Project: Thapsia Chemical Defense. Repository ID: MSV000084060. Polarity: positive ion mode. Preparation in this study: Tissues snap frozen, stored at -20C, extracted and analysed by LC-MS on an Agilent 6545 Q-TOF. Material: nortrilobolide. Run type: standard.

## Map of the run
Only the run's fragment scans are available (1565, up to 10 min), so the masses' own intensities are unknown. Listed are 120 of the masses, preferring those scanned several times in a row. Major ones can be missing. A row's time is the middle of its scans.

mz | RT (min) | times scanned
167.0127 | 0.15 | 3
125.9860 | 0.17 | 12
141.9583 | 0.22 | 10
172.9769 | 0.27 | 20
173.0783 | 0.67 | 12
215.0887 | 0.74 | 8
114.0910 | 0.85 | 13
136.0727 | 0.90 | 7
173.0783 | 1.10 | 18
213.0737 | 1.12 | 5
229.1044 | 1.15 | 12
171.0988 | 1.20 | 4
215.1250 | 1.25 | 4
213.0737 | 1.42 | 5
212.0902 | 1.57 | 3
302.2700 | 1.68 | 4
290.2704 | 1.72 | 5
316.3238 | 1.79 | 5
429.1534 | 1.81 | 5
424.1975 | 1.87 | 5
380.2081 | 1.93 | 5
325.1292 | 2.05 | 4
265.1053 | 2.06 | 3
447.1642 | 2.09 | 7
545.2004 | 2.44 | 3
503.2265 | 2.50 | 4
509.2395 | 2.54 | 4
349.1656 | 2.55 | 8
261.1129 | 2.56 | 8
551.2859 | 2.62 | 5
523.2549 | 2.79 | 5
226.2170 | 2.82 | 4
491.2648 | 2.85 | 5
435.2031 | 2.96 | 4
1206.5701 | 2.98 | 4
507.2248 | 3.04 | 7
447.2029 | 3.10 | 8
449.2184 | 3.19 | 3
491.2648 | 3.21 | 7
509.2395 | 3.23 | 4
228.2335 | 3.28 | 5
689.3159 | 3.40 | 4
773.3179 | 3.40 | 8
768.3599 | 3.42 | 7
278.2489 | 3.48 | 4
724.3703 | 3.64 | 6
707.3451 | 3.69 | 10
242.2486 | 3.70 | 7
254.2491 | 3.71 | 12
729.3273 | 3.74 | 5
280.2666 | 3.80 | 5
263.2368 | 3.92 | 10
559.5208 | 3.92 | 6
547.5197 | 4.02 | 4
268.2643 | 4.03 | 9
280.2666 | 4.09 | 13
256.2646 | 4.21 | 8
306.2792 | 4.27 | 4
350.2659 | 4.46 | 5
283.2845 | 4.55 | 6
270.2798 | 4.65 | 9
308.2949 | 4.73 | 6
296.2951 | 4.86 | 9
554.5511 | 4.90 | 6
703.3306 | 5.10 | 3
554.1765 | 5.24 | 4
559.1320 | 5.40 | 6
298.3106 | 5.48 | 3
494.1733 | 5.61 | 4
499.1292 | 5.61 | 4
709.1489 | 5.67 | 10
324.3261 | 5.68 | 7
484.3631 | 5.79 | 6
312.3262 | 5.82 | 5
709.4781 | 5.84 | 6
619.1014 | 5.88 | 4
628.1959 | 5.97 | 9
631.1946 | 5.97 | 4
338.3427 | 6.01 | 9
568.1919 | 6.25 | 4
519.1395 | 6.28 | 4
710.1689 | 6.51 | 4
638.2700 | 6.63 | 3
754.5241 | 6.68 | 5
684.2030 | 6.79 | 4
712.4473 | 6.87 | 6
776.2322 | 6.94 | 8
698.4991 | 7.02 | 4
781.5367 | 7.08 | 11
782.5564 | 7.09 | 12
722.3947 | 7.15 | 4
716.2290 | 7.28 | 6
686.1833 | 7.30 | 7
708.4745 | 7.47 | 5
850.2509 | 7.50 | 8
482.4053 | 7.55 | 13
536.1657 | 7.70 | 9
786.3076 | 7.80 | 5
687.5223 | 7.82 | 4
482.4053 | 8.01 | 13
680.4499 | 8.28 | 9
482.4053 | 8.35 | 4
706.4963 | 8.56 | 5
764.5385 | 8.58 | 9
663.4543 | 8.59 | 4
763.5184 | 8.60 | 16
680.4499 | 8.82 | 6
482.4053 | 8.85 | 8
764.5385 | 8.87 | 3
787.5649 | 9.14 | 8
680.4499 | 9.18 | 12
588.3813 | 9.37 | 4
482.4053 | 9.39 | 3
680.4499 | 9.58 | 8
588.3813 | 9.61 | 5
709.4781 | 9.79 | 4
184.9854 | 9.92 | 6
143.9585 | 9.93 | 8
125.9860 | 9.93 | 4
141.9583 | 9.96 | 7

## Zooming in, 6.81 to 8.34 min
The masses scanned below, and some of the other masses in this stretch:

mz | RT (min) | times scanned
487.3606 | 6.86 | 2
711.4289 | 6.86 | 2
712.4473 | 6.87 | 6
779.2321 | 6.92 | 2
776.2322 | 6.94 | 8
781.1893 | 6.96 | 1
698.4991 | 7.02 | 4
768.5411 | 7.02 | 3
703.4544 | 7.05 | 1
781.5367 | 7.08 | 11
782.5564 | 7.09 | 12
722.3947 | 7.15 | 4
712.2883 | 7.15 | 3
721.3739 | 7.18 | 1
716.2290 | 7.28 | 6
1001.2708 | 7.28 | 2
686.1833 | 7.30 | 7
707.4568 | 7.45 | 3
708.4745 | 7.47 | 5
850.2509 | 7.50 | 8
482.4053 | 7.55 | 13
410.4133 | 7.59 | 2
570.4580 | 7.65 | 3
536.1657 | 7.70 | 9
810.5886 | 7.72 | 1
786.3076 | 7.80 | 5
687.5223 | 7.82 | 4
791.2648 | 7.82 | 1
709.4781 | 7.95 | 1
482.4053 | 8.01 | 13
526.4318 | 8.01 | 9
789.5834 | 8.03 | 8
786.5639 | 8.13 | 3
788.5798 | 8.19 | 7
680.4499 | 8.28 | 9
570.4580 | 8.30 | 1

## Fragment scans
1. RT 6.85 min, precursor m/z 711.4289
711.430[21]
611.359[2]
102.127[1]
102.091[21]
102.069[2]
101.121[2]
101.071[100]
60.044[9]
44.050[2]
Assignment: By mass alone: 101.071 C4H9N2O+, 60.044 C2H6NO+.

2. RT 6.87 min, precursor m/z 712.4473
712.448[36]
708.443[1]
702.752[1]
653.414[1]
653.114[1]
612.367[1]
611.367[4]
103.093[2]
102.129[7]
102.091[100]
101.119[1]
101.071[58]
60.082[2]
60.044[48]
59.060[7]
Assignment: By mass alone: 101.071 C4H9N2O+, 60.044 C2H6NO+, 59.060 C2H7N2+.

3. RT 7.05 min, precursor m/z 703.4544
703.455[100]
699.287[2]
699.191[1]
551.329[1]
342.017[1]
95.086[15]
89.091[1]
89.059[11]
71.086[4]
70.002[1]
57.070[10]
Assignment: Tentative composition C42H64NaO7+. Another ion of the same compound would help confirm this.
Peaks: 57.070 C4H9+ | 71.086 C5H11+ | 95.086 C7H11+ | 551.329 C32H48NaO6+ | 703.455 C42H64NaO7+ precursor

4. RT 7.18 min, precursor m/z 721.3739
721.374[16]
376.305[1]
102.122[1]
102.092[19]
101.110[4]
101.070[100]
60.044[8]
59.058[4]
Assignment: By mass alone: 102.092 C5H12NO+, 101.070 C4H9N2O+, 60.044 C2H6NO+. Formula candidates: C33H57N2O15+, score 0.11.

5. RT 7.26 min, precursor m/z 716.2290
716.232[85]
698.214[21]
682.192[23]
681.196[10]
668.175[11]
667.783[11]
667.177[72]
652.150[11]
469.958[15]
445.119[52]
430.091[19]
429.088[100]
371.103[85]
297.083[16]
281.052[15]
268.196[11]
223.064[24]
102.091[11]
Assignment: Reads as siloxane background ion. A better scan would help confirm this.

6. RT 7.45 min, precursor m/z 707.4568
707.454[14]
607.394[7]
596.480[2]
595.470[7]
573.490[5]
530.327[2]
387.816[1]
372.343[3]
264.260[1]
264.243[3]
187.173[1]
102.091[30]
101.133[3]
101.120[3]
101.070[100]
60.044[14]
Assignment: By mass alone: 101.070 C4H9N2O+, 60.044 C2H6NO+.

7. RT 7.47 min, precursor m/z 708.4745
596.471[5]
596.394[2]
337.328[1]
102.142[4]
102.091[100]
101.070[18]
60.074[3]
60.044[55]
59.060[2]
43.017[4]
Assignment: By mass alone: 101.070 C4H9N2O+, 60.044 C2H6NO+.

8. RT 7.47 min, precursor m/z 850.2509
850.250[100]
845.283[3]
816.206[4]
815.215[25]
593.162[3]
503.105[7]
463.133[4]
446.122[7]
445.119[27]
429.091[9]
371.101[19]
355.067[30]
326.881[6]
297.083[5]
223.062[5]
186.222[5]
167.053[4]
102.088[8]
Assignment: Reads as siloxane background ion.

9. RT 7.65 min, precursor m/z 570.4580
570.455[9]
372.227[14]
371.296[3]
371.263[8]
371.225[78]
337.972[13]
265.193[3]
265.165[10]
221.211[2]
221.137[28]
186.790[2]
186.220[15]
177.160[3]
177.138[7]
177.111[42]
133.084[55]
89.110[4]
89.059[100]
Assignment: C29H64NO9+; most likely C29H60O9 as [M+NH4]+. No structure assigned. Class: Organooxygen compounds.
Peaks: 89.059 C4H9O2+ | 133.084 C6H13O3+ | 177.111 C8H17O4+ | 221.137 C10H21O5+ | 265.165 C12H25O6+ | 371.225 C16H35O9+ | 570.455 C29H64NO9+ precursor
Possible structures for C29H60O9 [M+NH4]+ (probability): CCCCCCCCCCCC(C)OCCOCCOCCOCCOCCOCCOCCOCCO: 26% | CCCCCCCCCCCCCOCCOCCOCCOCCOCCOCCOCCOCCO: 14% | CCCCCCCCCCC(CC)OCCOCCOCCOCCOCCOCCOCCOCCO (in silico): 4% | CCCCCCC(CCCCCC)OCCOCCOCCOCCOCCOCCOCCOCCO (in silico): 3% | something else: 53%

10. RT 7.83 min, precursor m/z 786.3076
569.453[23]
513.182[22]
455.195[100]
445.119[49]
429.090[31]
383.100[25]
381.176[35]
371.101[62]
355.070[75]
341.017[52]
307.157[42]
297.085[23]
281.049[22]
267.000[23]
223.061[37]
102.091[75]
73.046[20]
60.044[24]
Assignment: By mass alone: 60.044 C2H6NO+.

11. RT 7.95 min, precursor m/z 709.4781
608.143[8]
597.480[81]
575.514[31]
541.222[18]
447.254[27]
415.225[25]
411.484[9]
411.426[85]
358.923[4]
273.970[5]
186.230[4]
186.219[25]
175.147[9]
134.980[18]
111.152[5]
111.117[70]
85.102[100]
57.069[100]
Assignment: [M+Na]+ of C38H71O8P; probably CCCCCC=CCC=CCCCCCCCC(=O)OC(COC(=O)CCCCCCCCCCCCCCC)COP(=O)(O)OC or a near isomer. A better scan would help confirm this.
Peaks: 57.069 C4H9+ | 85.102 C6H13+ | 111.117 C8H15+ | 175.147 C13H19+ | 415.225 C21H36O6P+
Possible structures for C38H71O8P [M+Na]+ (probability): CCCCCC=CCC=CCCCCCCCC(=O)OC(COC(=O)CCCCCCCCCCCCCCC)COP(=O)(O)OC: 23% | CCCC=CCC=CCCCCCCCC(=O)OC(COC(=O)CCCCCCCCCCCCCCCCC)COP(=O)(O)OC: 10% | CCCCCCC=CCC=CCCCCCCCC(=O)OC(COC(=O)CCCCCCCCCCCCCC)COP(=O)(O)OC: 6% | CCCCCC=CCC=CCCCCCCCCCC(=O)OC(COC(=O)CCCCCCCCCCCCC)COP(=O)(O)OC: 5% | CCCCCCC=CCC=CCCCCCCCCCC(=O)OC(COC(=O)CCCCCCCCCCCC)COP(=O)(O)OC: 4% | something else: 52%

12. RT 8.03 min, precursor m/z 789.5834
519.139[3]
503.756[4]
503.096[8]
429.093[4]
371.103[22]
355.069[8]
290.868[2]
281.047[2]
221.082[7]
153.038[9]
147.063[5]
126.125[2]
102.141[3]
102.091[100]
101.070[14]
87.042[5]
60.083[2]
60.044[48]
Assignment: By mass alone: 101.070 C4H9N2O+, 60.044 C2H6NO+.

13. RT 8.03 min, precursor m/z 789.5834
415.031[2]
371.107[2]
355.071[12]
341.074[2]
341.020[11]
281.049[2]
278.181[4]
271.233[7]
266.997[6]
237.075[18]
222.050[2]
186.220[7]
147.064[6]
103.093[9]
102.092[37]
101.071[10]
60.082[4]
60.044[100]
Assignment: By mass alone: 102.092 C5H12NO+, 101.071 C4H9N2O+, 60.044 C2H6NO+.

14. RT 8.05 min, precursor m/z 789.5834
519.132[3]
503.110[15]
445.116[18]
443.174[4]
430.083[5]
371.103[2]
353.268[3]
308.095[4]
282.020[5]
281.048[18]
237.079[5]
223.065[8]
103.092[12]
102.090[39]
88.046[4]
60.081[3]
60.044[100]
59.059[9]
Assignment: By mass alone: 60.044 C2H6NO+, 59.059 C2H7N2+.

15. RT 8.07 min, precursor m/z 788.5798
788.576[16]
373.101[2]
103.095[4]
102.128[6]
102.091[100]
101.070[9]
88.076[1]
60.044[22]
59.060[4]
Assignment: By mass alone: 102.128 C6H16N+, 101.070 C4H9N2O+, 60.044 C2H6NO+.

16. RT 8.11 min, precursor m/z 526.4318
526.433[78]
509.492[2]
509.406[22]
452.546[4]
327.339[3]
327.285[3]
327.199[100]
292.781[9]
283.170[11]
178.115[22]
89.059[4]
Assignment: C27H60NO8+; most likely C27H56O8 as [M+NH4]+. No structure assigned. A better scan would help confirm this.
Peaks: 327.199 C14H31O8+ | 509.406 C27H57O8+ loss of NH3 | 526.433 C27H60NO8+ precursor

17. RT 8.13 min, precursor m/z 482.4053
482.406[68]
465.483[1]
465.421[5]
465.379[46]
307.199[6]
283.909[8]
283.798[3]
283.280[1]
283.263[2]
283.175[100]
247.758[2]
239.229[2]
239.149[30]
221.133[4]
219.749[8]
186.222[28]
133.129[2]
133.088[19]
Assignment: Composition C25H56NO7+; not identified further.
Peaks: 186.222 C12H28N+ | 239.149 C10H23O6+ | 283.175 C12H27O7+ | 465.379 C25H53O7+ loss of NH3 | 482.406 C25H56NO7+ precursor

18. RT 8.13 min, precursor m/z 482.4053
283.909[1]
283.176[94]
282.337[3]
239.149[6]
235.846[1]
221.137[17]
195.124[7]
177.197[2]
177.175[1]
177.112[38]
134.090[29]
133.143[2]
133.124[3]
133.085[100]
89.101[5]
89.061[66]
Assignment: C25H56NO7+; most likely C25H52O7 as [M+NH4]+. No structure assigned.
Peaks: 239.149 C10H23O6+ | 283.176 C12H27O7+
Possible structures for C25H52O7 [M+NH4]+ (probability): CCCCCCCCCCCCCOCCOCCOCCOCCOCCOCCO: 24% | CCCCCCCCCCCC(C)OCCOCCOCCOCCOCCOCCO (in silico): 8% | something else: 68%

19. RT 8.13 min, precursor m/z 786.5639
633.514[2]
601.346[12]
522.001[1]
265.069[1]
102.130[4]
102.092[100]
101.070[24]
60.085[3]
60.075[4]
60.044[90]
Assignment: Tentatively the lipid PS O-37:3 (C43H80NO9P, [M+H]+). A better scan would help confirm this.
Peaks: 60.044 C2H6NO+ | 102.092 C5H12NO+ | 601.346 C31H54O9P+

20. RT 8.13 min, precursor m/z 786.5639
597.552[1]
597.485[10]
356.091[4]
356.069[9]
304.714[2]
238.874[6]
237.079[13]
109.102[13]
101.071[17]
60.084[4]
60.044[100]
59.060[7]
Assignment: Tentatively the lipid PS 37:1 (C43H82NO10P, [M+H-H2O]+). A better scan would help confirm this.
Peaks: 60.044 C2H6NO+ | 237.079 C15H11NO2+• | 597.485 C32H70O7P+

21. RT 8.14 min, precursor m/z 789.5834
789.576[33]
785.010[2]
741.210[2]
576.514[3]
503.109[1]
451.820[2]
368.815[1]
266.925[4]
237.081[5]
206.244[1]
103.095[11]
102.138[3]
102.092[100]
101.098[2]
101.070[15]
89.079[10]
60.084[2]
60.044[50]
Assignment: By mass alone: 102.092 C5H12NO+, 101.070 C4H9N2O+, 60.044 C2H6NO+.

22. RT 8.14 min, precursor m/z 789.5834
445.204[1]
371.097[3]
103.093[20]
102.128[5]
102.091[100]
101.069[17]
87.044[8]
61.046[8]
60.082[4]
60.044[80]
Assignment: By mass alone: 87.044 C4H7O2+, 60.044 C2H6NO+.

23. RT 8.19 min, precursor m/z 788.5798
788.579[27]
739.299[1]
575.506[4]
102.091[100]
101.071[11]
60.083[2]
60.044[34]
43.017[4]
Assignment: By mass alone: 101.071 C4H9N2O+, 60.044 C2H6NO+.

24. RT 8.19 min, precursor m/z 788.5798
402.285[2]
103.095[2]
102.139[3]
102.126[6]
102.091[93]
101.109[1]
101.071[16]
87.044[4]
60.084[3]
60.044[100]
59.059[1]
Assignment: By mass alone: 101.071 C4H9N2O+, 60.044 C2H6NO+.

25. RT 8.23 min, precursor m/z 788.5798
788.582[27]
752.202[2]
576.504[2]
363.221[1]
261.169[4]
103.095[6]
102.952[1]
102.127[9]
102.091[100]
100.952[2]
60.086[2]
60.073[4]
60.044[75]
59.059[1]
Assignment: By mass alone: 102.127 C6H16N+, 60.044 C2H6NO+.

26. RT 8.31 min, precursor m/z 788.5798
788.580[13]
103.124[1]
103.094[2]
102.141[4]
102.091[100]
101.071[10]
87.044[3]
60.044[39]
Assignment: By mass alone: 101.071 C4H9N2O+, 60.044 C2H6NO+.

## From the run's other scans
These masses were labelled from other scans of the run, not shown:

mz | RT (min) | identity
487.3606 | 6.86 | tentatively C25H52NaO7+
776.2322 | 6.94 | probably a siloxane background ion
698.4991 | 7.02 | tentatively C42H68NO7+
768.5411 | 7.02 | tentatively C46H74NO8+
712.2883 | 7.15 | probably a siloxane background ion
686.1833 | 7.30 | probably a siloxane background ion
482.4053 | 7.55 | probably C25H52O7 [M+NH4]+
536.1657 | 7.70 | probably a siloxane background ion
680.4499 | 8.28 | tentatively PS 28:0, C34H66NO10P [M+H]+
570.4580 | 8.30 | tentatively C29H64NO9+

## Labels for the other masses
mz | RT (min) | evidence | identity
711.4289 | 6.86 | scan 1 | no label
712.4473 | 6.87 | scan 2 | no label
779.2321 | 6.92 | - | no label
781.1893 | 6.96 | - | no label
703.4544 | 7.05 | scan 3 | tentatively C42H64NaO7+
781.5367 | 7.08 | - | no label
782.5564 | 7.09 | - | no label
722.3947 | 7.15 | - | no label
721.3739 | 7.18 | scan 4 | no label
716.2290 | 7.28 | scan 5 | probably a siloxane background ion
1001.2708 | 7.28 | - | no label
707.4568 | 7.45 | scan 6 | no label
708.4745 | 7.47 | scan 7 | no label
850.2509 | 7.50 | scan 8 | probably a siloxane background ion
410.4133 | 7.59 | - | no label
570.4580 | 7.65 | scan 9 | probably C29H60O9 [M+NH4]+
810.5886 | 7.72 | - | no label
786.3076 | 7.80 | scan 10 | no label
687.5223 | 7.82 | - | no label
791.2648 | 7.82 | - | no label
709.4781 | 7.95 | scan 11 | likely CCCCCC=CCC=CCCCCCCCC(=O)OC(COC(=O)CCCCCCCCCCCCCCC)COP(=O)(O)OC or an isomer, C38H71O8P [M+Na]+
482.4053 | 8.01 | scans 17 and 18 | probably C25H52O7 [M+NH4]+
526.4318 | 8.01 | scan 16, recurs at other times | probably C27H56O8 [M+NH4]+ (perhaps background, or a peak's tail)
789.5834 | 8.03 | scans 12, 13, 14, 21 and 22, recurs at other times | no label (perhaps background, or a peak's tail)
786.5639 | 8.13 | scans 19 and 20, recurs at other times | tentatively PS O-37:3, C43H80NO9P [M+H]+ (perhaps background, or a peak's tail)
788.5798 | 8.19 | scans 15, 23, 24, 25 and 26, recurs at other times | no label (perhaps background, or a peak's tail)